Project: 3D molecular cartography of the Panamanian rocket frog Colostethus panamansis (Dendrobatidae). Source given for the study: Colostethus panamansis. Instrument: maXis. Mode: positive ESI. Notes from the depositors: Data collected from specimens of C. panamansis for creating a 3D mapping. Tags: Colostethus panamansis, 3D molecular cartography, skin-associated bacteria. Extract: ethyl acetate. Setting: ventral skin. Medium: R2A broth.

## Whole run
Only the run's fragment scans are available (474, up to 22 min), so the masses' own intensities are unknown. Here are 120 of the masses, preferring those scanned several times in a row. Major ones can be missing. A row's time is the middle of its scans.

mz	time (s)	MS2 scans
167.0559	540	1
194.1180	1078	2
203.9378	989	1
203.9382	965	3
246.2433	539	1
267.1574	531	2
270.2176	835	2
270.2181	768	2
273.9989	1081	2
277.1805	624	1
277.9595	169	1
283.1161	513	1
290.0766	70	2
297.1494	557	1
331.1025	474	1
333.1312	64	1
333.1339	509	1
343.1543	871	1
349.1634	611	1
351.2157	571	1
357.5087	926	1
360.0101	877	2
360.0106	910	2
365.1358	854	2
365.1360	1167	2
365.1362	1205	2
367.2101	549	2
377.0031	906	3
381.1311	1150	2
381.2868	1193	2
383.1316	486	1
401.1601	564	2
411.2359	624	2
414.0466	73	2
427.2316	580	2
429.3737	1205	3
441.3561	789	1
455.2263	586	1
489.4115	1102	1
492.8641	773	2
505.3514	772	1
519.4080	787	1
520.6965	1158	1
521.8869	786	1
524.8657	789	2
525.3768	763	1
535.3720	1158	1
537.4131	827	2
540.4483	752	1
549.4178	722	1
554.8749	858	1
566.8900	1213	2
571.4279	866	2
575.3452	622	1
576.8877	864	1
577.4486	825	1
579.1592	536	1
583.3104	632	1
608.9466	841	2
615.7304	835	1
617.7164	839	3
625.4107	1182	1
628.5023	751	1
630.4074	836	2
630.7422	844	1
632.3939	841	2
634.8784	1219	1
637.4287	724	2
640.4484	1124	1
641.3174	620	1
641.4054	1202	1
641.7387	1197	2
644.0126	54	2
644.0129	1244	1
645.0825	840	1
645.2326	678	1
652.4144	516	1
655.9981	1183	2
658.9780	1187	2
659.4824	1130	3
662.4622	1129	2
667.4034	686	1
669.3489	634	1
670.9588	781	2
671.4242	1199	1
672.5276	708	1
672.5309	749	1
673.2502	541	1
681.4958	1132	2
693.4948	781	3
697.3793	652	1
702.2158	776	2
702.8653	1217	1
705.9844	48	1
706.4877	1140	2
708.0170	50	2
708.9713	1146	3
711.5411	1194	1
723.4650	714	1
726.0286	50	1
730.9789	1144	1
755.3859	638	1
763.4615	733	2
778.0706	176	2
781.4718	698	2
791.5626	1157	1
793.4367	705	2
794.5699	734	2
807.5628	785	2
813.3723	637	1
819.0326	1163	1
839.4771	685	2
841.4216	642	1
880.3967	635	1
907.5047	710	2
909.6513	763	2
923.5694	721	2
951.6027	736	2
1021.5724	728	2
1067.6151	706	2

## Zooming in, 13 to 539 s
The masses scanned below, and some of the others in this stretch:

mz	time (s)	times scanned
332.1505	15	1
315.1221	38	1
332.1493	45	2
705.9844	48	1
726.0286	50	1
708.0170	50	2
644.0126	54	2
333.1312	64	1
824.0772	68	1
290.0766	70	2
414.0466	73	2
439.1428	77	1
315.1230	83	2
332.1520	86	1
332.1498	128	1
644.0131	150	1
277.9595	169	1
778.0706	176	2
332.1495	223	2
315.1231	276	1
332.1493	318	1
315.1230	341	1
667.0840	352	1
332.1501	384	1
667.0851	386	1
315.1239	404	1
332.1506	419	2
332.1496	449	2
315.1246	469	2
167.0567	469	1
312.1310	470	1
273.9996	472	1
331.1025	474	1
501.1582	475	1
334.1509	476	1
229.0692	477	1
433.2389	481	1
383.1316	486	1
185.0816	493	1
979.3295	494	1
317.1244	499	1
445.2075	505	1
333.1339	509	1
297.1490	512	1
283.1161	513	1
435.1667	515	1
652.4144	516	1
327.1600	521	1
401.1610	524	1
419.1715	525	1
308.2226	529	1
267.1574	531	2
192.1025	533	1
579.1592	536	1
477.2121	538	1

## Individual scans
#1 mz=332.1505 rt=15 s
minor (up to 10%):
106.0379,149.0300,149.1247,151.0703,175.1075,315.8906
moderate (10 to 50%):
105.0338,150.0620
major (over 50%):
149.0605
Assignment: Ion formula probably C18H22NO5+. This ion alone may not settle the call. Estimated probability 0.69.
Peak formulas, by exact mass:
  105.0338 = C7H5O+
  149.0605 = C9H9O2+

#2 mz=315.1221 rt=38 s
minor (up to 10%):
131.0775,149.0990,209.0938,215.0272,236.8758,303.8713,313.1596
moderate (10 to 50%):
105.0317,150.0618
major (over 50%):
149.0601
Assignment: [M+H]+ of C18H18O5, probably Diethylene glycol dibenzoate, O=C(OCCOCCOC(=O)c1ccccc1)c1ccccc1. A better scan would help confirm this. Estimated probability 0.83.
Peak formulas, by exact mass:
  105.0317 = C7H5O+ benzoyl
  149.0601 = C9H9O2+ (*CCOC(=O)c1ccccc1)
  209.0938 = C15H13O+
Possible structures for C18H18O5 [M+H]+ (probability):
  Diethylene glycol dibenzoate, O=C(OCCOCCOC(=O)c1ccccc1)c1ccccc1, p=0.83
  none of these, p=0.17

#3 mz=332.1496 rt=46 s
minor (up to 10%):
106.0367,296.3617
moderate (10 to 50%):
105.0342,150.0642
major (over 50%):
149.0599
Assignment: Ion formula probably C18H22NO5+. This ion alone may not settle the call. Estimated probability 0.55.
Peak formulas, by exact mass:
  105.0342 = C7H5O+
  149.0599 = C9H9O2+

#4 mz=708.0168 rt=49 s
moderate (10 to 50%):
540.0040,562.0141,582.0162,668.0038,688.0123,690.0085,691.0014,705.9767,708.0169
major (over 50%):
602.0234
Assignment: Mass differences fit H2O to 690.0085, HF to 688.0123.

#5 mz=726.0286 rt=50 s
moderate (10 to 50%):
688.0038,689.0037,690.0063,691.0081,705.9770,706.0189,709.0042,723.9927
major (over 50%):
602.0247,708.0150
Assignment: Mass differences fit NH3 to 709.0042, H2O to 708.0150, HF to 706.0189, 2 H2O to 690.0063.

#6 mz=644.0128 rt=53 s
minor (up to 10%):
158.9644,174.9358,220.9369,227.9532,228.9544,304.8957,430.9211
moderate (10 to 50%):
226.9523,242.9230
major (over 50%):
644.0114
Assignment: Reads as inorganic or metal-containing ion. Estimated probability 0.80.

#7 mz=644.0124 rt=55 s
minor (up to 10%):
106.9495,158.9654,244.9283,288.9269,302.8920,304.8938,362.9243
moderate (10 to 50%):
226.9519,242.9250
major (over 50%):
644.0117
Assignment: Reads as inorganic or metal-containing ion. A better scan would help confirm this. Estimated probability 0.78.

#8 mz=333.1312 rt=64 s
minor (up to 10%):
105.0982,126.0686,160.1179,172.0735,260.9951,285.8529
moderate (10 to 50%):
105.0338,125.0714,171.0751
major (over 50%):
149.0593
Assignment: Ion formula probably C18H21O6+. This ion alone may not settle the call. Estimated probability 0.53.
Peak formulas, by exact mass:
  105.0338 = C7H5O+
  149.0593 = C9H9O2+

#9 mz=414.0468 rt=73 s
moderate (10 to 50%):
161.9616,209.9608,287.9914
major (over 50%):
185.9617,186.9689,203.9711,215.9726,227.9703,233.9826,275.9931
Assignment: Reads as inorganic or metal-containing ion. Estimated probability 0.80.

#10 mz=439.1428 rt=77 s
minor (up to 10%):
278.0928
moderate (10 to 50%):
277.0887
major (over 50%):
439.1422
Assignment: C15H28NaO13+; most likely C15H28O13 as [M+Na]+. No structure assigned. A better scan would help confirm this. Estimated probability 0.89.
Peak formulas, by exact mass:
  277.0887 = C9H18NaO8+
  439.1422 = C15H28NaO13+ precursor
Possible structures for C15H28O13 [M+Na]+ (probability):
  OCC(O)COC1OC(CO)C(OC2OC(CO)C(O)C(O)C2O)C(O)C1O, p=0.06
  OCC(O)COC1OC(COC2OC(CO)C(O)C(O)C2O)C(O)C(O)C1O, p=0.04
  2-(D-glucopyranosyloxy)-3-hydroxypropyl D-galactopyranoside, OCC(COC1OC(CO)C(O)C(O)C1O)OC1OC(CO)C(O)C(O)C1O, p=0.03
  OCC1OC(OCC(O)COC2OC(CO)C(O)C(O)C2O)C(O)C(O)C1O, p=0.03
  none of these, p=0.84

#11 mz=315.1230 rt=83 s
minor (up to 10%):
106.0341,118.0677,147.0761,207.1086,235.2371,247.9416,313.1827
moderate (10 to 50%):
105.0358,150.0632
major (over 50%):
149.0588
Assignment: [M+H]+ of C18H18O5, probably Diethylene glycol dibenzoate, O=C(OCCOCCOC(=O)c1ccccc1)c1ccccc1. A better scan would help confirm this. Estimated probability 0.80.
Peak formulas, by exact mass:
  149.0588 = C9H9O2+ (*CCOC(=O)c1ccccc1)
Possible structures for C18H18O5 [M+H]+ (probability):
  Diethylene glycol dibenzoate, O=C(OCCOCCOC(=O)c1ccccc1)c1ccccc1, p=0.80
  none of these, p=0.20

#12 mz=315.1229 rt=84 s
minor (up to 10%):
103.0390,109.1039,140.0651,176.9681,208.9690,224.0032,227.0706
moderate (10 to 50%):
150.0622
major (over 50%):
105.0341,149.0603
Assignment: [M+H]+ of C18H18O5; probably Diethylene glycol dibenzoate, O=C(OCCOCCOC(=O)c1ccccc1)c1ccccc1 or a near isomer. Estimated probability 0.86.
Peak formulas, by exact mass:
  103.0390 = C4H7O3+
  105.0341 = C7H5O+
  149.0603 = C9H9O2+
  227.0706 = C14H11O3+
Possible structures for C18H18O5 [M+H]+ (probability):
  Diethylene glycol dibenzoate, O=C(OCCOCCOC(=O)c1ccccc1)c1ccccc1, p=0.41
  none of these, p=0.59

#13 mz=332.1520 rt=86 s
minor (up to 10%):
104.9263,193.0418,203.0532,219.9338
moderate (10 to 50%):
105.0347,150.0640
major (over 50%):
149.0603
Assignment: [M+NH4]+ of C18H18O5; best candidate, uncertain: Diethylene glycol dibenzoate, O=C(OCCOCCOC(=O)c1ccccc1)c1ccccc1. Estimated probability 0.55. Likely class: Benzene and substituted derivatives.
Peak formulas, by exact mass:
  105.0347 = C7H5O+
  149.0603 = C9H9O2+
Possible structures for C18H18O5 [M+NH4]+ (probability):
  Diethylene glycol dibenzoate, O=C(OCCOCCOC(=O)c1ccccc1)c1ccccc1, p=0.55
  none of these, p=0.45

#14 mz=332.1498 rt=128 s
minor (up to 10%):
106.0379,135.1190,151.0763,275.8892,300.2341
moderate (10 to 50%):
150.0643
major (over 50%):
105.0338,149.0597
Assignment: [M+NH4]+ of C18H18O5; best candidate, uncertain: Diethylene glycol dibenzoate, O=C(OCCOCCOC(=O)c1ccccc1)c1ccccc1. Estimated probability 0.54. Likely class: Benzene and substituted derivatives.
Peak formulas, by exact mass:
  105.0338 = C7H5O+
  149.0597 = C9H9O2+
Possible structures for C18H18O5 [M+NH4]+ (probability):
  Diethylene glycol dibenzoate, O=C(OCCOCCOC(=O)c1ccccc1)c1ccccc1, p=0.54
  none of these, p=0.46

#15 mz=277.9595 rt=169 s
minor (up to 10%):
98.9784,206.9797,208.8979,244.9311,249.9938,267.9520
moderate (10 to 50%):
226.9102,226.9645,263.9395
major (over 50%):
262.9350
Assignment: Reads as inorganic or metal-containing ion. A better scan would help confirm this. Estimated probability 0.65.

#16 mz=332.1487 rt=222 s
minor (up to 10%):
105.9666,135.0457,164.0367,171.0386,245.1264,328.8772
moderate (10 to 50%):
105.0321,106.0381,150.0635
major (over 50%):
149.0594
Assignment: [M+NH4]+ of C18H18O5; best candidate, uncertain: Diethylene glycol dibenzoate, O=C(OCCOCCOC(=O)c1ccccc1)c1ccccc1. Estimated probability 0.54. Likely class: Benzene and substituted derivatives.
Peak formulas, by exact mass:
  105.0321 = C7H5O+
  149.0594 = C9H9O2+
Possible structures for C18H18O5 [M+NH4]+ (probability):
  Diethylene glycol dibenzoate, O=C(OCCOCCOC(=O)c1ccccc1)c1ccccc1, p=0.54
  none of these, p=0.46

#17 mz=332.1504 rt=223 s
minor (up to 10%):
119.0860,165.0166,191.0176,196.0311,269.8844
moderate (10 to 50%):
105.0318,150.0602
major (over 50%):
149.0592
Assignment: [M+NH4]+ of C18H18O5; best candidate, uncertain: Diethylene glycol dibenzoate, O=C(OCCOCCOC(=O)c1ccccc1)c1ccccc1. Estimated probability 0.55. Likely class: Benzene and substituted derivatives.
Peak formulas, by exact mass:
  105.0318 = C7H5O+
  149.0592 = C9H9O2+
  165.0166 = C8H5O4+
Possible structures for C18H18O5 [M+NH4]+ (probability):
  Diethylene glycol dibenzoate, O=C(OCCOCCOC(=O)c1ccccc1)c1ccccc1, p=0.55
  none of these, p=0.45

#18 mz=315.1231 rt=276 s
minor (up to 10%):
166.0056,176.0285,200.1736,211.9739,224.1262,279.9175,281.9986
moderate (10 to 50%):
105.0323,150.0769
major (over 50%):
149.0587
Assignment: [M+H]+ of C18H18O5, probably Diethylene glycol dibenzoate, O=C(OCCOCCOC(=O)c1ccccc1)c1ccccc1. Estimated probability 0.76. Likely class: Benzene and substituted derivatives.
Peak formulas, by exact mass:
  105.0323 = C7H5O+ benzoyl
  149.0587 = C9H9O2+ (*CCOC(=O)c1ccccc1)
Possible structures for C18H18O5 [M+H]+ (probability):
  Diethylene glycol dibenzoate, O=C(OCCOCCOC(=O)c1ccccc1)c1ccccc1, p=0.76
  none of these, p=0.24

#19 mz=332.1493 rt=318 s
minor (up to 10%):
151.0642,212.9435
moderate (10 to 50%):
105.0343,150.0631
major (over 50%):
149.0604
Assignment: [M+NH4]+ of C18H18O5; best candidate, uncertain: Diethylene glycol dibenzoate, O=C(OCCOCCOC(=O)c1ccccc1)c1ccccc1. Estimated probability 0.55. Likely class: Benzene and substituted derivatives.
Peak formulas, by exact mass:
  105.0343 = C7H5O+
  149.0604 = C9H9O2+
Possible structures for C18H18O5 [M+NH4]+ (probability):
  Diethylene glycol dibenzoate, O=C(OCCOCCOC(=O)c1ccccc1)c1ccccc1, p=0.55
  none of these, p=0.45

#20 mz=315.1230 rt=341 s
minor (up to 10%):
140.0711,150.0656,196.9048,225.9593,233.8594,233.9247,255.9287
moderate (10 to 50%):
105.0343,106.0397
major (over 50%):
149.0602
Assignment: [M+H]+ of C18H18O5, probably Diethylene glycol dibenzoate, O=C(OCCOCCOC(=O)c1ccccc1)c1ccccc1. A better scan would help confirm this. Estimated probability 0.82.
Peak formulas, by exact mass:
  105.0343 = C7H5O+ benzoyl
  149.0602 = C9H9O2+ (*CCOC(=O)c1ccccc1)
Possible structures for C18H18O5 [M+H]+ (probability):
  Diethylene glycol dibenzoate, O=C(OCCOCCOC(=O)c1ccccc1)c1ccccc1, p=0.82
  none of these, p=0.18

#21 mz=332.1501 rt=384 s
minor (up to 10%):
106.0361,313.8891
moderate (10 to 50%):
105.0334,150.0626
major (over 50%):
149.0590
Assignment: [M+NH4]+ of C18H18O5; best candidate, uncertain: Diethylene glycol dibenzoate, O=C(OCCOCCOC(=O)c1ccccc1)c1ccccc1. Estimated probability 0.55.
Peak formulas, by exact mass:
  105.0334 = C7H5O+
  149.0590 = C9H9O2+
Possible structures for C18H18O5 [M+NH4]+ (probability):
  Diethylene glycol dibenzoate, O=C(OCCOCCOC(=O)c1ccccc1)c1ccccc1, p=0.55
  none of these, p=0.45

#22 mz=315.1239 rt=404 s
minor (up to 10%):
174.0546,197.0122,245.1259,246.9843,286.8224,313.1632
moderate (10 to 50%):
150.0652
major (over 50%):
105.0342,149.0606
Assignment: [M+H]+ of C18H18O5, probably Diethylene glycol dibenzoate, O=C(OCCOCCOC(=O)c1ccccc1)c1ccccc1. A better scan would help confirm this. Estimated probability 0.81.
Peak formulas, by exact mass:
  105.0342 = C7H5O+ benzoyl
  149.0606 = C9H9O2+ (*CCOC(=O)c1ccccc1)
Possible structures for C18H18O5 [M+H]+ (probability):
  Diethylene glycol dibenzoate, O=C(OCCOCCOC(=O)c1ccccc1)c1ccccc1, p=0.81
  none of these, p=0.19

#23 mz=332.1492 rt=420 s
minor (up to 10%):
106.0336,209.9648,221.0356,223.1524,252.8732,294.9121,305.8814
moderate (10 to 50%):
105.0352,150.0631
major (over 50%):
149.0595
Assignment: Ion formula probably C18H22NO5+. This ion alone may not settle the call. Estimated probability 0.58.
Peak formulas, by exact mass:
  105.0352 = C7H5O+
  149.0595 = C9H9O2+

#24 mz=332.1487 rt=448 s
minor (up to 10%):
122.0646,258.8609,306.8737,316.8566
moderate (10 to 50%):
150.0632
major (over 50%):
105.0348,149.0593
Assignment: [M+NH4]+ of C18H18O5; best candidate, uncertain: Diethylene glycol dibenzoate, O=C(OCCOCCOC(=O)c1ccccc1)c1ccccc1. Estimated probability 0.55.
Peak formulas, by exact mass:
  105.0348 = C7H5O+
  149.0593 = C9H9O2+
Possible structures for C18H18O5 [M+NH4]+ (probability):
  Diethylene glycol dibenzoate, O=C(OCCOCCOC(=O)c1ccccc1)c1ccccc1, p=0.55
  none of these, p=0.45

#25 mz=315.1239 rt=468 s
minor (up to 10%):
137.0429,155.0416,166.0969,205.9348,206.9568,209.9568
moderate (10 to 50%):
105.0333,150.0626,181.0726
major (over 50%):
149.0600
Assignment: [M+H]+ of C18H18O5; a weak lead is Diethylene glycol dibenzoate, O=C(OCCOCCOC(=O)c1ccccc1)c1ccccc1 or something close to it. Estimated probability 0.58.
Peak formulas, by exact mass:
  105.0333 = C7H5O+
  137.0429 = C4H9O5+
  149.0600 = C9H9O2+
Possible structures for C18H18O5 [M+H]+ (probability):
  Diethylene glycol dibenzoate, O=C(OCCOCCOC(=O)c1ccccc1)c1ccccc1, p=0.43
  none of these, p=0.57

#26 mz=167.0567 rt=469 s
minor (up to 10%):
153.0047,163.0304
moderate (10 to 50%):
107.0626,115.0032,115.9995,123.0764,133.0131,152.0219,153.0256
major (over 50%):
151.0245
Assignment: Ion formula probably C5H11O6+. A better scan would help confirm this. Estimated probability 0.80.
Peak formulas, by exact mass:
  115.0032 = C4H3O4+
  133.0131 = C4H5O5+
  151.0245 = C4H7O6+

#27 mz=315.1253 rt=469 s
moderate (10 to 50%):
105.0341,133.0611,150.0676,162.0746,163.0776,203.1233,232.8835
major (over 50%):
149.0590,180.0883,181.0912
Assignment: [M+H]+ of C18H18O5; best candidate, uncertain: Diethylene glycol dibenzoate, O=C(OCCOCCOC(=O)c1ccccc1)c1ccccc1. Much of the strong signal is not assigned to this ion.

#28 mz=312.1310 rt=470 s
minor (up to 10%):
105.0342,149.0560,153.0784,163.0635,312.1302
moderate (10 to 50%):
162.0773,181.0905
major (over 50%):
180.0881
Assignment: [M+H]+ of C12H17N5O5; best candidate, uncertain: OCCNc1ncnc2c1ncn2C1OC(CO)C(O)C1O. Estimated probability 0.63.
Peak formulas, by exact mass:
  105.0342 = C7H5O+
  180.0881 = C7H10N5O+
  312.1302 = C12H18N5O5+ precursor
Possible structures for C12H17N5O5 [M+H]+ (probability):
  OCCNc1ncnc2c1ncn2C1OC(CO)C(O)C1O, p=0.63
  none of these, p=0.37

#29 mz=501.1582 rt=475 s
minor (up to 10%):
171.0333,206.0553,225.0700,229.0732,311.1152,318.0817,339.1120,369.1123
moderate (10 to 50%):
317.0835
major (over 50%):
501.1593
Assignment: Ion formula probably C20H30NaO13+. Estimated probability 0.63.
Peak formulas, by exact mass:
  229.0732 = C10H13O6+
  311.1152 = C15H19O7+
  369.1123 = C15H22NaO9+
  501.1593 = C20H30NaO13+ precursor

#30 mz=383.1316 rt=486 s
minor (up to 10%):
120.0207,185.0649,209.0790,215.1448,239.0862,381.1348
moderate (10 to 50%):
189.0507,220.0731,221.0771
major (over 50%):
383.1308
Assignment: Ion formula probably C16H24NaO9+. Estimated probability 0.60.
Peak formulas, by exact mass:
  185.0649 = C5H13O7+
  189.0507 = C9H10NaO3+
  221.0771 = C10H14NaO4+
  239.0862 = C10H16NaO5+
  383.1308 = C16H24NaO9+ precursor

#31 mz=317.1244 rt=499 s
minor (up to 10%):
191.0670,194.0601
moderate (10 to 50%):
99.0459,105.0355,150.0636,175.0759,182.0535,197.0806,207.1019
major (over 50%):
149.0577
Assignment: Small ions: 99.0459 C5H7O2+.

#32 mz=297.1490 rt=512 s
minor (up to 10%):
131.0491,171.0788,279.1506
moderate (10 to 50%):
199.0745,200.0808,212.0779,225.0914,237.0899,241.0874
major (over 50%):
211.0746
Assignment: Ion formula probably C19H21O3+. Estimated probability 0.76.
Peak formulas, by exact mass:
  131.0491 = C9H7O+
  171.0788 = C12H11O+
  199.0745 = C13H11O2+
  211.0746 = C14H11O2+
  225.0914 = C15H13O2+
  237.0899 = C16H13O2+
  241.0874 = C15H13O3+

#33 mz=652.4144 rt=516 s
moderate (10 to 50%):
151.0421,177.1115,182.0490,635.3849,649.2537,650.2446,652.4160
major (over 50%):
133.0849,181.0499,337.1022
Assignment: Ion formula probably C28H62NO15+. Estimated probability 0.75.
Peak formulas, by exact mass:
  133.0849 = C6H13O3+
  177.1115 = C8H17O4+
  181.0499 = C9H9O4+
  635.3849 = C28H59O15+
  652.4160 = C28H62NO15+ precursor

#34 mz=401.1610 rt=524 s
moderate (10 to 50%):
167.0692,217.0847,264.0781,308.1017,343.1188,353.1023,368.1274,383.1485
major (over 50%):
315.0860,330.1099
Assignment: [M+H-H2O]+ of C22H26O8; probably syringaresinol, COc1cc(C2OCC3C(c4cc(OC)c(O)c(OC)c4)OCC23)cc(OC)c1O or a near isomer. Estimated probability 0.73.
Peak formulas, by exact mass:
  167.0692 = C9H11O3+
  217.0847 = C13H13O3+
  315.0860 = C17H15O6+
  343.1188 = C19H19O6+
  353.1023 = C20H17O6+
  383.1485 = C22H23O6+
Possible structures for C22H26O8 [M+H-H2O]+ (probability):
  syringaresinol, COc1cc(C2OCC3C(c4cc(OC)c(O)c(OC)c4)OCC23)cc(OC)c1O, p=0.26
  none of these, p=0.74

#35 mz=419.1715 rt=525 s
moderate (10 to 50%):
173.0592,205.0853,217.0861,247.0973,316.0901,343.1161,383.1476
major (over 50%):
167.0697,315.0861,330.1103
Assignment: [M+H]+ of C22H26O8; probably syringaresinol, COc1cc(C2OCC3C(c4cc(OC)c(O)c(OC)c4)OCC23)cc(OC)c1O or a near isomer. Estimated probability 0.78.
Peak formulas, by exact mass:
  167.0697 = C9H11O3+
  173.0592 = C11H9O2+
  205.0853 = C12H13O3+
  217.0861 = C13H13O3+
  247.0973 = C14H15O4+
  315.0861 = C17H15O6+
  343.1161 = C19H19O6+
  383.1476 = C22H23O6+
Possible structures for C22H26O8 [M+H]+ (probability):
  syringaresinol, COc1cc(C2OCC3C(c4cc(OC)c(O)c(OC)c4)OCC23)cc(OC)c1O, p=0.41
  none of these, p=0.59

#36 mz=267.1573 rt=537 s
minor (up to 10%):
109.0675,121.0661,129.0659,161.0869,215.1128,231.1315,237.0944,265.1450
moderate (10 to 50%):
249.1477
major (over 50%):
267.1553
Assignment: Mass differences fit H2O to 249.1477.

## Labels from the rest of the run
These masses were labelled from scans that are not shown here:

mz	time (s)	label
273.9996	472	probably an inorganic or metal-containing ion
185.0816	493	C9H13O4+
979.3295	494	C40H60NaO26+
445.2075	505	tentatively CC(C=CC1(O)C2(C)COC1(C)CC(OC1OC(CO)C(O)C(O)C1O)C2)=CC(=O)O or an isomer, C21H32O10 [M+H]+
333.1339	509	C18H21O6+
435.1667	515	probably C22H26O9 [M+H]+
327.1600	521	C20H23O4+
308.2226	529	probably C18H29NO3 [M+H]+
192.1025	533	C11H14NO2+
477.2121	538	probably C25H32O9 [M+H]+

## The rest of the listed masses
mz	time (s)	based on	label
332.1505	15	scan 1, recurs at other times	tentatively C18H22NO5+ (perhaps background, or a peak's tail)
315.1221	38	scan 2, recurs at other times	likely Diethylene glycol dibenzoate, C18H18O5 [M+H]+, usually a lab contaminant (perhaps background, or a peak's tail)
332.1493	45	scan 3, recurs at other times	tentatively C18H22NO5+ (perhaps background, or a peak's tail)
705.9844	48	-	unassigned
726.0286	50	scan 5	unassigned
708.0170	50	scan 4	unassigned
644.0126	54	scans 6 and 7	probably an inorganic or metal-containing ion
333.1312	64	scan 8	tentatively C18H21O6+
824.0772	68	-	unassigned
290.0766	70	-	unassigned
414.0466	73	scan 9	probably an inorganic or metal-containing ion
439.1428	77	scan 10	probably C15H28O13 [M+Na]+
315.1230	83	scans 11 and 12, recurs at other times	likely Diethylene glycol dibenzoate, C18H18O5 [M+H]+, usually a lab contaminant (perhaps background, or a peak's tail)
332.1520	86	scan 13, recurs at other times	tentatively Diethylene glycol dibenzoate, C18H18O5 [M+NH4]+, usually a lab contaminant (perhaps background, or a peak's tail)
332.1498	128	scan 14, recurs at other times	tentatively Diethylene glycol dibenzoate, C18H18O5 [M+NH4]+, usually a lab contaminant (perhaps background, or a peak's tail)
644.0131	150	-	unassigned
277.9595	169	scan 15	probably an inorganic or metal-containing ion
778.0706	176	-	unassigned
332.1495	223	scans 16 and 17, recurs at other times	tentatively Diethylene glycol dibenzoate, C18H18O5 [M+NH4]+, usually a lab contaminant (perhaps background, or a peak's tail)
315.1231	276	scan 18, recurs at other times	likely Diethylene glycol dibenzoate, C18H18O5 [M+H]+, usually a lab contaminant (perhaps background, or a peak's tail)
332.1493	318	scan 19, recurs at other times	tentatively Diethylene glycol dibenzoate, C18H18O5 [M+NH4]+, usually a lab contaminant (perhaps background, or a peak's tail)
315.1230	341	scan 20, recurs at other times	likely Diethylene glycol dibenzoate, C18H18O5 [M+H]+, usually a lab contaminant (perhaps background, or a peak's tail)
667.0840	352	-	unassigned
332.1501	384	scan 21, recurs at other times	tentatively Diethylene glycol dibenzoate, C18H18O5 [M+NH4]+, usually a lab contaminant (perhaps background, or a peak's tail)
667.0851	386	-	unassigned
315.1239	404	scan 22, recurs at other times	likely Diethylene glycol dibenzoate, C18H18O5 [M+H]+, usually a lab contaminant (perhaps background, or a peak's tail)
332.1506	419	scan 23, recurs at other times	tentatively C18H22NO5+ (perhaps background, or a peak's tail)
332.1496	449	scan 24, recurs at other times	tentatively Diethylene glycol dibenzoate, C18H18O5 [M+NH4]+, usually a lab contaminant (perhaps background, or a peak's tail)
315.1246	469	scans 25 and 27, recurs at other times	tentatively Diethylene glycol dibenzoate or an isomer, C18H18O5 [M+H]+, usually a lab contaminant (perhaps background, or a peak's tail)
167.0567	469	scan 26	tentatively C5H11O6+
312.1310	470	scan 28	tentatively OCCNc1ncnc2c1ncn2C1OC(CO)C(O)C1O, C12H17N5O5 [M+H]+
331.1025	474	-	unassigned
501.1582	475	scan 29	tentatively C20H30NaO13+
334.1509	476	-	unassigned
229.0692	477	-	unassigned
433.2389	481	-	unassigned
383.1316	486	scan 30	tentatively C16H24NaO9+
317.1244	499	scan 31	unassigned
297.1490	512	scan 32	tentatively C19H21O3+
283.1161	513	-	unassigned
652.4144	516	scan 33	tentatively C28H62NO15+
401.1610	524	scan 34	likely syringaresinol or an isomer, C22H26O8 [M+H-H2O]+
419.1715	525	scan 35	likely syringaresinol or an isomer, C22H26O8 [M+H]+
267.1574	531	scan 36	unassigned
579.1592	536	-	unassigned